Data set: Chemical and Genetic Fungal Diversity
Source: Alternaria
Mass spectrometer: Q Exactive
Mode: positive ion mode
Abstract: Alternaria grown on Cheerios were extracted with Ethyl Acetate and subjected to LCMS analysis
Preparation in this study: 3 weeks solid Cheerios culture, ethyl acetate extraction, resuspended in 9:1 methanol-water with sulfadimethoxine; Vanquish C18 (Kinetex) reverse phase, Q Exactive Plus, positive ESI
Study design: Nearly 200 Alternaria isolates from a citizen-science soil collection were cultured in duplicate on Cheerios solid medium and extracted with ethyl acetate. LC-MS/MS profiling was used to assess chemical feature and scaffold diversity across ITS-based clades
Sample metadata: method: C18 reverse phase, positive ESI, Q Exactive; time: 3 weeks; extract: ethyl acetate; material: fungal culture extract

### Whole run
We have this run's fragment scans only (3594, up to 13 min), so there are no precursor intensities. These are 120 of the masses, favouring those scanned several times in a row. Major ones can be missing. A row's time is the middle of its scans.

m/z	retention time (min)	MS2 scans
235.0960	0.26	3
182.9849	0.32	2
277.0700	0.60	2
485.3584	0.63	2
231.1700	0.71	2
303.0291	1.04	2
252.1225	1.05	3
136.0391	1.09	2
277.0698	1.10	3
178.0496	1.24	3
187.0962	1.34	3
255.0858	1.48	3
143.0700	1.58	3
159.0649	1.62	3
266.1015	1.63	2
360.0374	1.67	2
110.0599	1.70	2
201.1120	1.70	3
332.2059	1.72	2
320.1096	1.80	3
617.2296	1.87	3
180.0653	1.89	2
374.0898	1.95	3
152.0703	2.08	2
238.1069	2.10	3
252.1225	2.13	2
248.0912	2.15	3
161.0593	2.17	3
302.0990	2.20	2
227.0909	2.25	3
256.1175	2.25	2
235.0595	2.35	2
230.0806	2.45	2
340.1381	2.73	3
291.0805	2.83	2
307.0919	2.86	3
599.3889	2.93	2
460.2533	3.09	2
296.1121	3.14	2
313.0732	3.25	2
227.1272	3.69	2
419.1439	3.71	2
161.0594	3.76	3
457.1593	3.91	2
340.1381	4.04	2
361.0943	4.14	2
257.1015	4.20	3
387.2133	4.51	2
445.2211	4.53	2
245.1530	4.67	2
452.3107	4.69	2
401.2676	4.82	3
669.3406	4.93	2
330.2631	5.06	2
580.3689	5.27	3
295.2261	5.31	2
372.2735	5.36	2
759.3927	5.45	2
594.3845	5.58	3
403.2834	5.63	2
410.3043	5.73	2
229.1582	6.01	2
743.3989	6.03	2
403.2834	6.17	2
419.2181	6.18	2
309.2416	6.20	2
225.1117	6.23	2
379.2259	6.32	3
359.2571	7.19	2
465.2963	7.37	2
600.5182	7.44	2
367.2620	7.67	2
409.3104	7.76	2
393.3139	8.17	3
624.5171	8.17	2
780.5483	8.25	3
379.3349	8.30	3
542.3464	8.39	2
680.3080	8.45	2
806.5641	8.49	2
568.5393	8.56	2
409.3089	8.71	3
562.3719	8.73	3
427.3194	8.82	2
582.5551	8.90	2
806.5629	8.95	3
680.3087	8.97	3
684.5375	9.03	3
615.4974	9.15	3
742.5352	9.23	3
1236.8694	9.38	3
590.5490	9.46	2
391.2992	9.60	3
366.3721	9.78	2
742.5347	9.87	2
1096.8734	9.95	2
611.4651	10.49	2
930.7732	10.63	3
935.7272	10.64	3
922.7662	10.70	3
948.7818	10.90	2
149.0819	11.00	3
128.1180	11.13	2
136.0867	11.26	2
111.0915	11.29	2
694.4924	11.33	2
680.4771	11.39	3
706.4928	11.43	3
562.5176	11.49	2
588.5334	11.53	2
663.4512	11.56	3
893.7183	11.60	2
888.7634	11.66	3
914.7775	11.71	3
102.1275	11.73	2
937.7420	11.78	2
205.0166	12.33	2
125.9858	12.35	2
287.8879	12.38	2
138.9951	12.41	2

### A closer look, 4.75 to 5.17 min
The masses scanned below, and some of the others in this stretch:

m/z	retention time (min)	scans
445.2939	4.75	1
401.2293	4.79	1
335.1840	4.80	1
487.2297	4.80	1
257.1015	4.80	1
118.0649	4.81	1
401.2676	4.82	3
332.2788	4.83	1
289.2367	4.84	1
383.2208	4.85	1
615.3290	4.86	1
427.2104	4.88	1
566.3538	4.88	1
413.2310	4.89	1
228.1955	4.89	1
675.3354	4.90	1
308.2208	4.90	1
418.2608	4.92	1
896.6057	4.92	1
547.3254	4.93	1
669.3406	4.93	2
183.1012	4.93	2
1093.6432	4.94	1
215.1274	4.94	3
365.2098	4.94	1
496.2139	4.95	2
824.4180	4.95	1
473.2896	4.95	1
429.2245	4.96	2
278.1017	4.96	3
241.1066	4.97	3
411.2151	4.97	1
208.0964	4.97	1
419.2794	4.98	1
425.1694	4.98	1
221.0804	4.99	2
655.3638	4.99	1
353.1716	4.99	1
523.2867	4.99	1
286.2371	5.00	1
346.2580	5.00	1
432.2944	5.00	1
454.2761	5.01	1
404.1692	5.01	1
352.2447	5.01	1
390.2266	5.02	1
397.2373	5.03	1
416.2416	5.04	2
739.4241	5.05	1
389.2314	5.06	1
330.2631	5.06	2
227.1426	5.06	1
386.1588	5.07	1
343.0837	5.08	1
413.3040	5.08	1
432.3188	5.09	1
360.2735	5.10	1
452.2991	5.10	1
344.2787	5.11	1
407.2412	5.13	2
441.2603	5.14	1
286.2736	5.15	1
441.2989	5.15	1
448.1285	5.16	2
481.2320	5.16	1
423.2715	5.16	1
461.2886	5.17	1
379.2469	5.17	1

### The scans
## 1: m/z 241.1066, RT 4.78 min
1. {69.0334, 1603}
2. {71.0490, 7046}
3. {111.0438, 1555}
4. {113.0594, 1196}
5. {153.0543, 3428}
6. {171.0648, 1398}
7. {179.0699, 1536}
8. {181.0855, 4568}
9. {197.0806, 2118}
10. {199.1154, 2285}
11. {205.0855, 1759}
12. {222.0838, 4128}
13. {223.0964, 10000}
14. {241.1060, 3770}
C12H17O5+; most likely C12H16O5 as [M+H]+. No structure assigned. Estimated probability 0.98.
Peak formulas, by exact mass: 241.1060 precursor | 223.0964 C12H15O4+ loss of H2O | 205.0855 C12H13O3+ loss of 2 H2O | 197.0806 C10H13O4+ loss of C2H4O | 181.0855 C10H13O3+ loss of C2H4O2 | 179.0699 C10H11O3+ loss of C2H6O2 | 171.0648 C8H11O4+ loss of C4H6O | 153.0543 C8H9O3+ loss of C4H8O2 | 113.0594 C6H9O2+ | 111.0438 C6H7O2+ | 71.0490 C4H7O+ | 69.0334 C4H5O+

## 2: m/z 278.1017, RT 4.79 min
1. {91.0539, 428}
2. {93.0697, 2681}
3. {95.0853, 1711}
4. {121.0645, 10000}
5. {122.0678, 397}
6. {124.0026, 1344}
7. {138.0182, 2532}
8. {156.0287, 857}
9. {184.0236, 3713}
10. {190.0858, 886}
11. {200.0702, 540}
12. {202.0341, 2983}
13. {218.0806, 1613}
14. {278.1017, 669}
[M+H]+ of C14H15NO5, probably MCA17-1, CC=CC=CC=CC(O)=C1C(=O)NC(CC(=O)O)C1=O. Estimated probability 0.73.
Candidates for C14H15NO5 [M+H]+, with the chance of each: MCA17-1, CC=CC=CC=CC(O)=C1C(=O)NC(CC(=O)O)C1=O (0.73) | something else (0.27)
Peak formulas, by exact mass: 278.1017 precursor | 218.0806 C12H12NO3+ loss of C2H4O2 | 200.0702 C12H10NO2+ loss of C2H6O3 | 190.0858 C11H12NO2+ loss of C3H4O3 | 184.0236 C7H6NO5+ loss of C7H10 | 156.0287 C6H6NO4+ | 138.0182 C6H4NO3+ | 121.0645 C8H9O+ | 95.0853 C7H11+ | 93.0697 C7H9+ | 91.0539 C7H7+

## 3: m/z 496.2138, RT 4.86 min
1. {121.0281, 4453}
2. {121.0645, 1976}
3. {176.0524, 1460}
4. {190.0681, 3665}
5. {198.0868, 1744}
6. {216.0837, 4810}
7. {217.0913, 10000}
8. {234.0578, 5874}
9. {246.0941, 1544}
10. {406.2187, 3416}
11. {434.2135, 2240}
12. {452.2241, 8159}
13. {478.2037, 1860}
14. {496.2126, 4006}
Precursor loses H2O to 478.2037, CO2 to 452.2241. Candidate ion formulas, none certain: C28H34NO5S+, score 0.58; C22H35NNaO10+, score 0.39. Under C28H34NO5S+: assigned ions: 478.2037 C28H32NO4S+, 452.2241 C27H34NO3S+, 434.2135 C27H32NO2S+, 406.2187 C26H32NOS+, 246.0941 C14H16NOS+, 234.0578 C12H12NO2S+, 216.0837 C13H14NS+, 190.0681 C11H12NS+, 176.0524 C10H10NS+, 121.0645 C8H9O+, 121.0281 C7H5O2+.

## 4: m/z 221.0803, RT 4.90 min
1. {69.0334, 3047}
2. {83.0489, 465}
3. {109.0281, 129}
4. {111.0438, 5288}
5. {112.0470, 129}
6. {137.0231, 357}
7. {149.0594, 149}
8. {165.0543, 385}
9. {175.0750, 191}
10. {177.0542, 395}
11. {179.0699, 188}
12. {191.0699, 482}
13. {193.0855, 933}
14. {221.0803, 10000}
The ion is C12H13O4+. Estimated probability 0.99.
Peak formulas, by exact mass: 221.0803 precursor | 193.0855 C11H13O3+ loss of CO | 191.0699 C11H11O3+ loss of CH2O | 177.0542 C10H9O3+ loss of C2H4O | 165.0543 C9H9O3+ loss of C3H4O | 137.0231 C7H5O3+ loss of C5H8O | 111.0438 C6H7O2+ | 83.0489 C5H7O+ | 69.0334 C4H5O+

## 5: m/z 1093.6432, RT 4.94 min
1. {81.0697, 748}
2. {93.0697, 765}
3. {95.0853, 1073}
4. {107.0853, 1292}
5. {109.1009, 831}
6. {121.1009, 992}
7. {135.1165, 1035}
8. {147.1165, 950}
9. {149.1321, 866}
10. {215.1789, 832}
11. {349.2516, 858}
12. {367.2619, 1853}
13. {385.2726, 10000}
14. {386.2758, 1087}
By mass alone: 149.1321 C11H17+, 147.1165 C11H15+, 135.1165 C10H15+, 121.1009 C9H13+, 109.1009 C8H13+, 107.0853 C8H11+, 95.0853 C7H11+, 93.0697 C7H9+, 81.0697 C6H9+.

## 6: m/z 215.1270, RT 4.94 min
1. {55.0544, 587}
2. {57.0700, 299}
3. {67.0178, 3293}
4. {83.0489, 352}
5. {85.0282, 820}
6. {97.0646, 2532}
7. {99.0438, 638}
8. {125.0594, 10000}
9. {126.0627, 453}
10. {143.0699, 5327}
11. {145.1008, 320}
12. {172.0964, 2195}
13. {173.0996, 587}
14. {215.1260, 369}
C11H19O4+; most likely C11H18O4 as [M+H]+. No structure assigned. Estimated probability 0.89.
Peak formulas, by exact mass: 215.1260 precursor | 143.0699 C7H11O3+ loss of C4H8O | 125.0594 C7H9O2+ loss of C4H10O2 | 99.0438 C5H7O2+ | 97.0646 C6H9O+ | 85.0282 C4H5O2+ | 67.0178 C4H3O+ | 55.0544 C4H7+

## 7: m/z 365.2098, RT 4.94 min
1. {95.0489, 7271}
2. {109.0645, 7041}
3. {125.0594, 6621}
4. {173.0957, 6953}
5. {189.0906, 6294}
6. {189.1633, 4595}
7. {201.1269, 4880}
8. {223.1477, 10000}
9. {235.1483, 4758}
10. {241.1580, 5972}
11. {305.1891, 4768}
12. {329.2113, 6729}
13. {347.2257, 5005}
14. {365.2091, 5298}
Precursor loses C2H4O2 to 305.1891. Candidate ion formulas, none certain: C24H29O3+, score 0.76. Under C24H29O3+: peaks explained: 305.1891 C22H25O+, 241.1580 C17H21O+, 235.1483 C18H19+, 223.1477 C17H19+, 201.1269 C14H17O+, 189.1633 C14H21+, 189.0906 C12H13O2+, 173.0957 C12H13O+, 125.0594 C7H9O2+, 109.0645 C7H9O+, 95.0489 C6H7O+.

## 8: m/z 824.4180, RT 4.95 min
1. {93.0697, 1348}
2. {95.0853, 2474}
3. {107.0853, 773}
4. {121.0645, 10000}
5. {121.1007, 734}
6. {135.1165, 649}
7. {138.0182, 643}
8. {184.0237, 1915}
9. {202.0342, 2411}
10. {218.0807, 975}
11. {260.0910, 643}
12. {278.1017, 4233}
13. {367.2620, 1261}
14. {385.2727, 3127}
By mass alone: 135.1165 C10H15+, 121.1007 C9H13+, 121.0645 C8H9O+, 107.0853 C8H11+, 95.0853 C7H11+, 93.0697 C7H9+.

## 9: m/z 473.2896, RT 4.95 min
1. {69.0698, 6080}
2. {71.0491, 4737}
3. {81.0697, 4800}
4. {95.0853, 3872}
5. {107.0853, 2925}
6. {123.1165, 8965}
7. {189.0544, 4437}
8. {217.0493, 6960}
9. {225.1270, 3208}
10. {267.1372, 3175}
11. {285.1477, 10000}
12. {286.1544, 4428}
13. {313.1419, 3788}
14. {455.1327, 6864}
By mass alone: 123.1165 C9H15+, 107.0853 C8H11+, 95.0853 C7H11+, 81.0697 C6H9+, 71.0491 C4H7O+, 69.0698 C5H9+.

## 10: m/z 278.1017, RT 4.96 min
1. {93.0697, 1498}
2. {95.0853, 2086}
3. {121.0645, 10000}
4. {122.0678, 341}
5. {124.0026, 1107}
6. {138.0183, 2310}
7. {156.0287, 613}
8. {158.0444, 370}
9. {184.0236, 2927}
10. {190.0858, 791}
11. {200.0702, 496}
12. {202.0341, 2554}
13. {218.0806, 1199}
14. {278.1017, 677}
The ion is C14H16NO5+. Estimated probability 0.99.
Peak formulas, by exact mass: 278.1017 precursor | 218.0806 C12H12NO3+ loss of C2H4O2 | 200.0702 C12H10NO2+ loss of C2H6O3 | 190.0858 C11H12NO2+ loss of C3H4O3 | 184.0236 C7H6NO5+ loss of C7H10 | 156.0287 C6H6NO4+ | 138.0183 C6H4NO3+ | 121.0645 C8H9O+ | 95.0853 C7H11+ | 93.0697 C7H9+

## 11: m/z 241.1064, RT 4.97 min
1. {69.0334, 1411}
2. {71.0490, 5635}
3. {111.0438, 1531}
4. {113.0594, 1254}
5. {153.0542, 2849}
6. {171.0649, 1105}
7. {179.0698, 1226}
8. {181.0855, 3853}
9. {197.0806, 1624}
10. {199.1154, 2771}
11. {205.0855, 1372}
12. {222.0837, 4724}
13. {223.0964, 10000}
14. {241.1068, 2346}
C12H17O5+; most likely C12H16O5 as [M+H]+. No structure assigned. Estimated probability 0.98.
Peak formulas, by exact mass: 241.1068 precursor | 223.0964 C12H15O4+ loss of H2O | 205.0855 C12H13O3+ loss of 2 H2O | 197.0806 C10H13O4+ loss of C2H4O | 181.0855 C10H13O3+ loss of C2H4O2 | 179.0698 C10H11O3+ loss of C2H6O2 | 171.0649 C8H11O4+ loss of C4H6O | 153.0542 C8H9O3+ loss of C4H8O2 | 113.0594 C6H9O2+ | 111.0438 C6H7O2+ | 71.0490 C4H7O+ | 69.0334 C4H5O+

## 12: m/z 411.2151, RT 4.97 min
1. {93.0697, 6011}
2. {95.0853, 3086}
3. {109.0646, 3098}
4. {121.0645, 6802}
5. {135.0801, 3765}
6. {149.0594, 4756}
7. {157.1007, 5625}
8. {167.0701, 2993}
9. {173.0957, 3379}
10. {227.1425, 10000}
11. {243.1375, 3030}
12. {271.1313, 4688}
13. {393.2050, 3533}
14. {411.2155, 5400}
The ion is C25H31O5+. Estimated probability 1.00.
Peak formulas, by exact mass: 411.2155 precursor | 393.2050 C25H29O4+ loss of H2O | 271.1313 C17H19O3+ | 243.1375 C16H19O2+ | 227.1425 C16H19O+ | 173.0957 C12H13O+ | 167.0701 C9H11O3+ | 157.1007 C12H13+ | 149.0594 C9H9O2+ | 135.0801 C9H11O+ | 121.0645 C8H9O+ | 109.0646 C7H9O+ | 95.0853 C7H11+ | 93.0697 C7H9+

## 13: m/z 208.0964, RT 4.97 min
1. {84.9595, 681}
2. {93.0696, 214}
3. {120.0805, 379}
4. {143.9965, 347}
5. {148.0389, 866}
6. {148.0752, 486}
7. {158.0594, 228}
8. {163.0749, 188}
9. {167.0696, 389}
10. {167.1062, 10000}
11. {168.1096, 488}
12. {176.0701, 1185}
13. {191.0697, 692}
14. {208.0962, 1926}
Tentative composition C11H14NO3+. A better scan would help confirm this. Much of the strong signal is not assigned to this ion.

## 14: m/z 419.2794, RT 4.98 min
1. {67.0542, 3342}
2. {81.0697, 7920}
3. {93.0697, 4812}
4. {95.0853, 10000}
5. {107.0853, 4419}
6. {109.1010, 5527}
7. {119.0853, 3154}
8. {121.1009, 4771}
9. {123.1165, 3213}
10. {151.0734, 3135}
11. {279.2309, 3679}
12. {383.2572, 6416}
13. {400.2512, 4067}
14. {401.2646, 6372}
C25H39O5+; most likely C25H38O5 as [M+H]+. No structure assigned. Estimated probability 0.85.
Peak formulas, by exact mass: 383.2572 C25H35O3+ loss of 2 H2O | 279.2309 C18H31O2+ | 123.1165 C9H15+ | 121.1009 C9H13+ | 119.0853 C9H11+ | 109.1010 C8H13+ | 107.0853 C8H11+ | 95.0853 C7H11+ | 93.0697 C7H9+ | 81.0697 C6H9+ | 67.0542 C5H7+

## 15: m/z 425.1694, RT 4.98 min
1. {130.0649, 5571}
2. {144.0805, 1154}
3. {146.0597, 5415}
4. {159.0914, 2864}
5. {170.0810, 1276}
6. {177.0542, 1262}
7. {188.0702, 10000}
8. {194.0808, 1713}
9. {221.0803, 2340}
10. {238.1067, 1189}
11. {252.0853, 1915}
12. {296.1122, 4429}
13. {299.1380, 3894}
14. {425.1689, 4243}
C23H25N2O6+; most likely C23H24N2O6 as [M+H]+. No structure assigned. Estimated probability 0.94.
Peak formulas, by exact mass: 425.1689 precursor | 299.1380 C17H19N2O3+ | 296.1122 C14H18NO6+ | 252.0853 C12H14NO5+ | 238.1067 C12H16NO4+ | 221.0803 C12H13O4+ | 194.0808 C10H12NO3+ | 188.0702 C11H10NO2+ | 177.0542 C10H9O3+ | 170.0810 C8H12NO3+ | 159.0914 C10H11N2+ | 146.0597 C9H8NO+ | 144.0805 C10H10N+ | 130.0649 C9H8N+

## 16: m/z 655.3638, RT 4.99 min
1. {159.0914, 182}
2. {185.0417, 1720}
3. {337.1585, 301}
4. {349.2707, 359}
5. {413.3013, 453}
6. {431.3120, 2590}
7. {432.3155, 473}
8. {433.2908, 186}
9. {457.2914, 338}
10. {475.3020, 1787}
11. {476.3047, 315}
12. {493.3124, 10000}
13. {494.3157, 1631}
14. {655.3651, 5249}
C32H56NaO12+; most likely C32H56O12 as [M+Na]+. No structure assigned. Estimated probability 0.94. Class: Prenol lipids.
Peak formulas, by exact mass: 655.3651 precursor | 493.3124 C26H46NaO7+ | 475.3020 C26H44NaO6+ | 431.3120 C25H44NaO4+ | 413.3013 C25H42NaO3+ | 185.0417 C6H10NaO5+

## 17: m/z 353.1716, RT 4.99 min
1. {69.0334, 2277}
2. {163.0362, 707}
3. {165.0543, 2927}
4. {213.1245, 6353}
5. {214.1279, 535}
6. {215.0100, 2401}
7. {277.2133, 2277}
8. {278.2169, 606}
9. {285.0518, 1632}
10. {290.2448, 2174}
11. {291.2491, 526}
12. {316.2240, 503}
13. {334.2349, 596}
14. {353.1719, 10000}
C20H26NaO4+; most likely C20H26O4 as [M+Na]+. No structure assigned. Estimated probability 0.89.
Peak formulas, by exact mass: 353.1719 precursor | 213.1245 C13H18NaO+ | 165.0543 C9H9O3+ | 163.0362 C7H8NaO3+ | 69.0334 C4H5O+

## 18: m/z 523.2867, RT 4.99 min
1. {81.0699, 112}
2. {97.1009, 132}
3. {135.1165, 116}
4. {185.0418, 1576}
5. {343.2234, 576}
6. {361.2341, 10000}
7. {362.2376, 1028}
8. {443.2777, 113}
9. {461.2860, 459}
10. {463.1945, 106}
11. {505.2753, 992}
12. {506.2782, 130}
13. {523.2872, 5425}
C26H44NaO9+; most likely C26H44O9 as [M+Na]+. No structure assigned. Estimated probability 0.99.
Candidates for C26H44O9 [M+Na]+, with the chance of each: CC(O)(CC(=O)O)CC(=O)OCC1=CC(O)C2(C)CCC(C(C)(C)O)C2CCC(C)(O)C(O)CC1 (in silico) (0.11) | something else (0.89)
Peak formulas, by exact mass: 523.2872 precursor | 505.2753 C26H42NaO8+ loss of H2O | 461.2860 C25H42NaO6+ loss of CH2O3 | 361.2341 C20H34NaO4+ | 343.2234 C20H32NaO3+ | 185.0418 C6H10NaO5+

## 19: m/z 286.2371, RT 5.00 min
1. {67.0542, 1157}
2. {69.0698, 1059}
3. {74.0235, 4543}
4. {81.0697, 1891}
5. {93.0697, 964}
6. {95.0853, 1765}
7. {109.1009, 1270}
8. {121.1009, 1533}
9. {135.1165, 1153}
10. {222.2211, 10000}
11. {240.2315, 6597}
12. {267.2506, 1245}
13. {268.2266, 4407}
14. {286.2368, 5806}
The ion is C16H32NO3+. Estimated probability 1.00.
Peak formulas, by exact mass: 286.2368 precursor | 268.2266 C16H30NO2+ loss of H2O | 240.2315 C15H30NO+ loss of CH2O2 | 222.2211 C15H28N+ loss of CH2O2 + H2O | 135.1165 C10H15+ | 121.1009 C9H13+ | 109.1009 C8H13+ | 95.0853 C7H11+ | 93.0697 C7H9+ | 81.0697 C6H9+ | 74.0235 C2H4NO2+ | 69.0698 C5H9+ | 67.0542 C5H7+

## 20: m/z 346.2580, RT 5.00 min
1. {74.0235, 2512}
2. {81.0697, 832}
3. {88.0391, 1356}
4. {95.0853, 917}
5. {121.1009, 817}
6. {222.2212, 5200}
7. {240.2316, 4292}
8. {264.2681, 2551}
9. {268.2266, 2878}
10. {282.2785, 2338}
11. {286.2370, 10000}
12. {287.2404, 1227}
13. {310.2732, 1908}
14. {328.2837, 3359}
C18H36NO5+; most likely C18H35NO5 as [M+H]+. No structure assigned. Estimated probability 0.88.
Peak formulas, by exact mass: 286.2370 C16H32NO3+ loss of C2H4O2 | 268.2266 C16H30NO2+ loss of C2H6O3 | 240.2316 C15H30NO+ | 222.2212 C15H28N+ | 121.1009 C9H13+ | 95.0853 C7H11+ | 88.0391 C3H6NO2+ | 81.0697 C6H9+ | 74.0235 C2H4NO2+

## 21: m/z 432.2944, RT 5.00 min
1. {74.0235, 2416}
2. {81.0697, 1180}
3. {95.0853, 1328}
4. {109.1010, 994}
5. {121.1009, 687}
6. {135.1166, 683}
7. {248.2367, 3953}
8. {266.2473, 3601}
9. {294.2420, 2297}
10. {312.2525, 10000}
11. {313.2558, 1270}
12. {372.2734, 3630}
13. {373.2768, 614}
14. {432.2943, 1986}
C22H42NO7+; most likely C22H41NO7 as [M+H]+. No structure assigned. Estimated probability 0.99.
Peak formulas, by exact mass: 432.2943 precursor | 372.2734 C20H38NO5+ loss of C2H4O2 | 312.2525 C18H34NO3+ | 294.2420 C18H32NO2+ | 266.2473 C17H32NO+ | 248.2367 C17H30N+ | 135.1166 C10H15+ | 121.1009 C9H13+ | 109.1010 C8H13+ | 95.0853 C7H11+ | 81.0697 C6H9+ | 74.0235 C2H4NO2+

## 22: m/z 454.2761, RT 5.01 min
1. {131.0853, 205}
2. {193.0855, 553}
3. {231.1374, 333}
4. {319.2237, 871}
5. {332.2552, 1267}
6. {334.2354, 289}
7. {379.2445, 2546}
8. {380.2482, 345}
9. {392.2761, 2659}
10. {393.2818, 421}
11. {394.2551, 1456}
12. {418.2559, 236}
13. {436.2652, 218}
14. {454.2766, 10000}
Appears at about the same time as scan 21, and together they fit one molecule, C22H41NO7, as [M+H]+ there and [M+Na]+ here. The ion is then C22H41NNaO7+.
Candidates for C22H41NO7 [M+Na]+, with the chance of each: Sphingofungin C, CCCCCCC(O)CCCCCCC=CC(OC(C)=O)C(O)C(O)C(N)C(=O)O (0.08) | 4-acetyloxy-2-amino-3,5,14-trihydroxyicos-6-enoic acid, CCCCCCC(O)CCCCCCC=CC(O)C(OC(C)=O)C(O)C(N)C(=O)O (0.04) | something else (0.88)
Peak formulas, by exact mass: 454.2766 precursor | 436.2652 C22H39NNaO6+ loss of H2O | 394.2551 C20H37NNaO5+ loss of C2H4O2 | 392.2761 C21H39NNaO4+ loss of CH2O3 | 379.2445 C20H36NaO5+ loss of C2H5NO2 | 334.2354 C18H33NNaO3+ | 332.2552 C19H35NNaO2+ | 319.2237 C18H32NaO3+ | 231.1374 C15H19O2+ | 193.0855 C11H13O3+ | 131.0853 C10H11+

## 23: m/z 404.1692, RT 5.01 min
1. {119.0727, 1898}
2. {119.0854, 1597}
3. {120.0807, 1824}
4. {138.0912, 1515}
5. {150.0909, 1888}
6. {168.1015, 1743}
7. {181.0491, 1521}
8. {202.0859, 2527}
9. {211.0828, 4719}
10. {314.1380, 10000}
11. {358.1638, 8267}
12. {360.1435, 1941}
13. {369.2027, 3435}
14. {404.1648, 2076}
C21H26NO7+; most likely C21H25NO7 as [M+H]+. No structure assigned. Estimated probability 0.84.
Peak formulas, by exact mass: 404.1648 precursor | 360.1435 C19H22NO6+ loss of C2H4O | 358.1638 C20H24NO5+ loss of CH2O2 | 314.1380 C18H20NO4+ loss of C3H6O3 | 211.0828 C10H13NO4+• | 202.0859 C12H12NO2+ | 181.0491 C9H9O4+ | 168.1015 C9H14NO2+ | 150.0909 C9H12NO+ | 138.0912 C8H12NO+ | 120.0807 C8H10N+ | 119.0854 C9H11+ | 119.0727 C8H9N+•

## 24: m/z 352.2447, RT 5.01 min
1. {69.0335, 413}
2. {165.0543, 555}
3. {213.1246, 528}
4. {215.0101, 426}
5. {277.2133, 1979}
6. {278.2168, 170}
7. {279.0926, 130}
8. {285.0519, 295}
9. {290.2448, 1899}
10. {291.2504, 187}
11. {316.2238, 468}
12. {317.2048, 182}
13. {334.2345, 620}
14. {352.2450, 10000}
C18H35NNaO4+; most likely C18H35NO4 as [M+Na]+. No structure assigned. Estimated probability 0.99.
Peak formulas, by exact mass: 352.2450 precursor | 334.2345 C18H33NNaO3+ loss of H2O | 290.2448 C17H33NNaO+ loss of CH2O3 | 277.2133 C16H30NaO2+ loss of C2H5NO2 | 69.0335 C4H5O+

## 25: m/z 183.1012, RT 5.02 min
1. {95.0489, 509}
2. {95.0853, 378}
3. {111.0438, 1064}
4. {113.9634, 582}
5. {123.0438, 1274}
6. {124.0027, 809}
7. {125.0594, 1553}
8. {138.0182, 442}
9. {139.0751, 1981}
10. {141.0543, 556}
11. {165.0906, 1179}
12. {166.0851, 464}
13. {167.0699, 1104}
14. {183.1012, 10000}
C10H15O3+; most likely C10H14O3 as [M+H]+. No structure assigned. Estimated probability 0.86.
Peak formulas, by exact mass: 183.1012 precursor | 167.0699 C9H11O3+ loss of CH4 | 165.0906 C10H13O2+ loss of H2O | 141.0543 C7H9O3+ loss of C3H6 | 139.0751 C8H11O2+ loss of C2H4O | 125.0594 C7H9O2+ loss of C3H6O | 123.0438 C7H7O2+ loss of C3H8O | 111.0438 C6H7O2+ loss of C4H8O | 95.0853 C7H11+ loss of C3H4O3 | 95.0489 C6H7O+ loss of C4H8O2

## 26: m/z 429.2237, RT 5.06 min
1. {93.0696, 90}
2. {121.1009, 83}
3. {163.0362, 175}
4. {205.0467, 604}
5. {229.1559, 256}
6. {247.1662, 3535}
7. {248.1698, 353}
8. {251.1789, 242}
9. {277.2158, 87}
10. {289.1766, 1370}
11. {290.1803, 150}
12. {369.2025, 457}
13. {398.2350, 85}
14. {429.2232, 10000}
Tentative composition C23H34NaO6+. Estimated probability 0.71.
Peak formulas, by exact mass: 429.2232 precursor | 369.2025 C21H30NaO4+ loss of C2H4O2 | 289.1766 C16H26NaO3+ | 251.1789 C19H23+ | 247.1662 C14H24NaO2+ | 229.1559 C14H22NaO+ | 205.0467 C9H10NaO4+ | 163.0362 C7H8NaO3+

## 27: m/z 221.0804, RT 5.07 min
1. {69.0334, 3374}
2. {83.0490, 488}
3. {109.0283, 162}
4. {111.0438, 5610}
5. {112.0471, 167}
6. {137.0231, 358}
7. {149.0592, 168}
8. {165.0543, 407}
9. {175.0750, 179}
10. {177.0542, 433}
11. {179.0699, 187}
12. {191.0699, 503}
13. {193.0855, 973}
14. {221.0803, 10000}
The ion is C12H13O4+. Estimated probability 0.99.
Peak formulas, by exact mass: 221.0803 precursor | 193.0855 C11H13O3+ loss of CO | 191.0699 C11H11O3+ loss of CH2O | 177.0542 C10H9O3+ loss of C2H4O | 165.0543 C9H9O3+ loss of C3H4O | 137.0231 C7H5O3+ loss of C5H8O | 111.0438 C6H7O2+ | 83.0490 C5H7O+ | 69.0334 C4H5O+

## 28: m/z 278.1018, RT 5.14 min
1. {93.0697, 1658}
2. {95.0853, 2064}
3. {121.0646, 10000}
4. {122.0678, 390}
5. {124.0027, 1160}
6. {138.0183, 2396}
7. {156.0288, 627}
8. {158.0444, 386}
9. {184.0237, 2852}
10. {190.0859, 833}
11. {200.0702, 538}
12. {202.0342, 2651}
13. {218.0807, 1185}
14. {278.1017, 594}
[M+H]+ of C14H15NO5, probably MCA17-1, CC=CC=CC=CC(O)=C1C(=O)NC(CC(=O)O)C1=O. Estimated probability 0.73.
Candidates for C14H15NO5 [M+H]+, with the chance of each: MCA17-1, CC=CC=CC=CC(O)=C1C(=O)NC(CC(=O)O)C1=O (0.73) | something else (0.27)
Peak formulas, by exact mass: 278.1017 precursor | 218.0807 C12H12NO3+ loss of C2H4O2 | 200.0702 C12H10NO2+ loss of C2H6O3 | 190.0859 C11H12NO2+ loss of C3H4O3 | 184.0237 C7H6NO5+ loss of C7H10 | 156.0288 C6H6NO4+ | 138.0183 C6H4NO3+ | 121.0646 C8H9O+ | 95.0853 C7H11+ | 93.0697 C7H9+

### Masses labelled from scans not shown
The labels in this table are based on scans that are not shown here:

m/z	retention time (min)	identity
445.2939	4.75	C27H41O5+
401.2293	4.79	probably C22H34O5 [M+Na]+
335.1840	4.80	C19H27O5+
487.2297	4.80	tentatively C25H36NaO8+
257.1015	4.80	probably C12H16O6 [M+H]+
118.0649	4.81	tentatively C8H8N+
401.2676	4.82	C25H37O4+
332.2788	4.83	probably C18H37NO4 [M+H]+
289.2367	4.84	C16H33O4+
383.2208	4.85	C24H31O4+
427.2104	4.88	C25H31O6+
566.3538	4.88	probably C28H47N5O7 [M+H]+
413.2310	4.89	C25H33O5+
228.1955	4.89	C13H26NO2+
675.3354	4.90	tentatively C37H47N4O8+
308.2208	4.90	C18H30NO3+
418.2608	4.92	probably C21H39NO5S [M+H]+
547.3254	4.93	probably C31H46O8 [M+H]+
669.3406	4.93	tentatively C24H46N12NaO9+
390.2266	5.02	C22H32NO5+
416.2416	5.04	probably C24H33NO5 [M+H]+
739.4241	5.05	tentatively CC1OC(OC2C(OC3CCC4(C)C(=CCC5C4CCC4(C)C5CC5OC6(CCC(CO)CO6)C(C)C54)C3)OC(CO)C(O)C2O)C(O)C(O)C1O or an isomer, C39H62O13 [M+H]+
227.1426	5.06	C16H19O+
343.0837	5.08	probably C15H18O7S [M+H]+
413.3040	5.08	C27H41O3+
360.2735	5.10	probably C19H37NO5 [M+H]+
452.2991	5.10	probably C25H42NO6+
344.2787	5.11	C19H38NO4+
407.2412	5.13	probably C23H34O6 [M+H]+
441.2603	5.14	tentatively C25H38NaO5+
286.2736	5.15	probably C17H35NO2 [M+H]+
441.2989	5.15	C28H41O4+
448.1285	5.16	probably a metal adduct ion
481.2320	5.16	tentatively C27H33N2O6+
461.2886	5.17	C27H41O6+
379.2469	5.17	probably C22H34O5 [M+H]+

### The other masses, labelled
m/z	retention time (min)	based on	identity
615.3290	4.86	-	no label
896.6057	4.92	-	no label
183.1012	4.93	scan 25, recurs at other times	probably C10H14O3 [M+H]+ (perhaps background, or a peak's tail)
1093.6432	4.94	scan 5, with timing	probably [2M+H]+ of the molecule that gives 547.3254 (C31H46O8)
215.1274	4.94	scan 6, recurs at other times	probably C11H18O4 [M+H]+ (perhaps background, or a peak's tail)
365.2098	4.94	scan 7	no label
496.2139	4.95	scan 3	no label
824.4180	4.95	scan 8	no label
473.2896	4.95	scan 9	no label
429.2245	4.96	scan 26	tentatively C23H34NaO6+
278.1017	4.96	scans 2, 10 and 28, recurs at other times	likely MCA17-1, C14H15NO5 [M+H]+ (perhaps background, or a peak's tail)
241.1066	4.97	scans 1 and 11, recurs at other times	probably C12H16O5 [M+H]+ (perhaps background, or a peak's tail)
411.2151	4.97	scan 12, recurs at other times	C25H31O5+ (perhaps background, or a peak's tail)
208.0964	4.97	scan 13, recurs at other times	tentatively C11H14NO3+ (the spectrum may be mixed) (perhaps background, or a peak's tail)
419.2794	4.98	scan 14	probably C25H38O5 [M+H]+
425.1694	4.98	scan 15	probably C23H24N2O6 [M+H]+
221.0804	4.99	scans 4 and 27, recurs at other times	C12H13O4+ (perhaps background, or a peak's tail)
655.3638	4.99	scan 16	probably C32H56O12 [M+Na]+
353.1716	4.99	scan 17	probably C20H26O4 [M+Na]+
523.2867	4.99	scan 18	probably C26H44O9 [M+Na]+
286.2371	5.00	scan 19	C16H32NO3+
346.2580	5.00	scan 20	probably C18H35NO5 [M+H]+
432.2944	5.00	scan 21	probably C22H41NO7 [M+H]+
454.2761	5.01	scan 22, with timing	probably [M+Na]+ of the molecule that gives 432.2944 (C22H41NO7)
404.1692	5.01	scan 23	probably C21H25NO7 [M+H]+
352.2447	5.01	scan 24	probably C18H35NO4 [M+Na]+
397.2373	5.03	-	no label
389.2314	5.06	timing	probably [M+H-H2O]+ of the molecule that gives 407.2412 (C23H34O6)
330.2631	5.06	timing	probably [M+H]+ of the molecule that gives 352.2447 (C18H35NO4)
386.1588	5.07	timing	probably [M+H-H2O]+ of the molecule that gives 404.1692 (C21H25NO7)
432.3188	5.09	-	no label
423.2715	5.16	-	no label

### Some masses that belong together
- At 4.93 min, 2 masses probably come from one molecule, C31H46O8: 547.3254 [M+H]+ and 1093.6432 [2M+H]+.
- At 5.00 min, 2 masses probably come from one molecule, C22H41NO7: 432.2944 [M+H]+ and 454.2761 [M+Na]+.
- At 5.01 min, 2 masses probably come from one molecule, C21H25NO7: 404.1692 [M+H]+ and 386.1588 [M+H-H2O]+.
- At 5.01 min, 2 masses probably come from one molecule, C18H35NO4: 352.2447 [M+Na]+ and 330.2631 [M+H]+.
- At 5.13 min, 2 masses probably come from one molecule, C23H34O6: 407.2412 [M+H]+ and 389.2314 [M+H-H2O]+.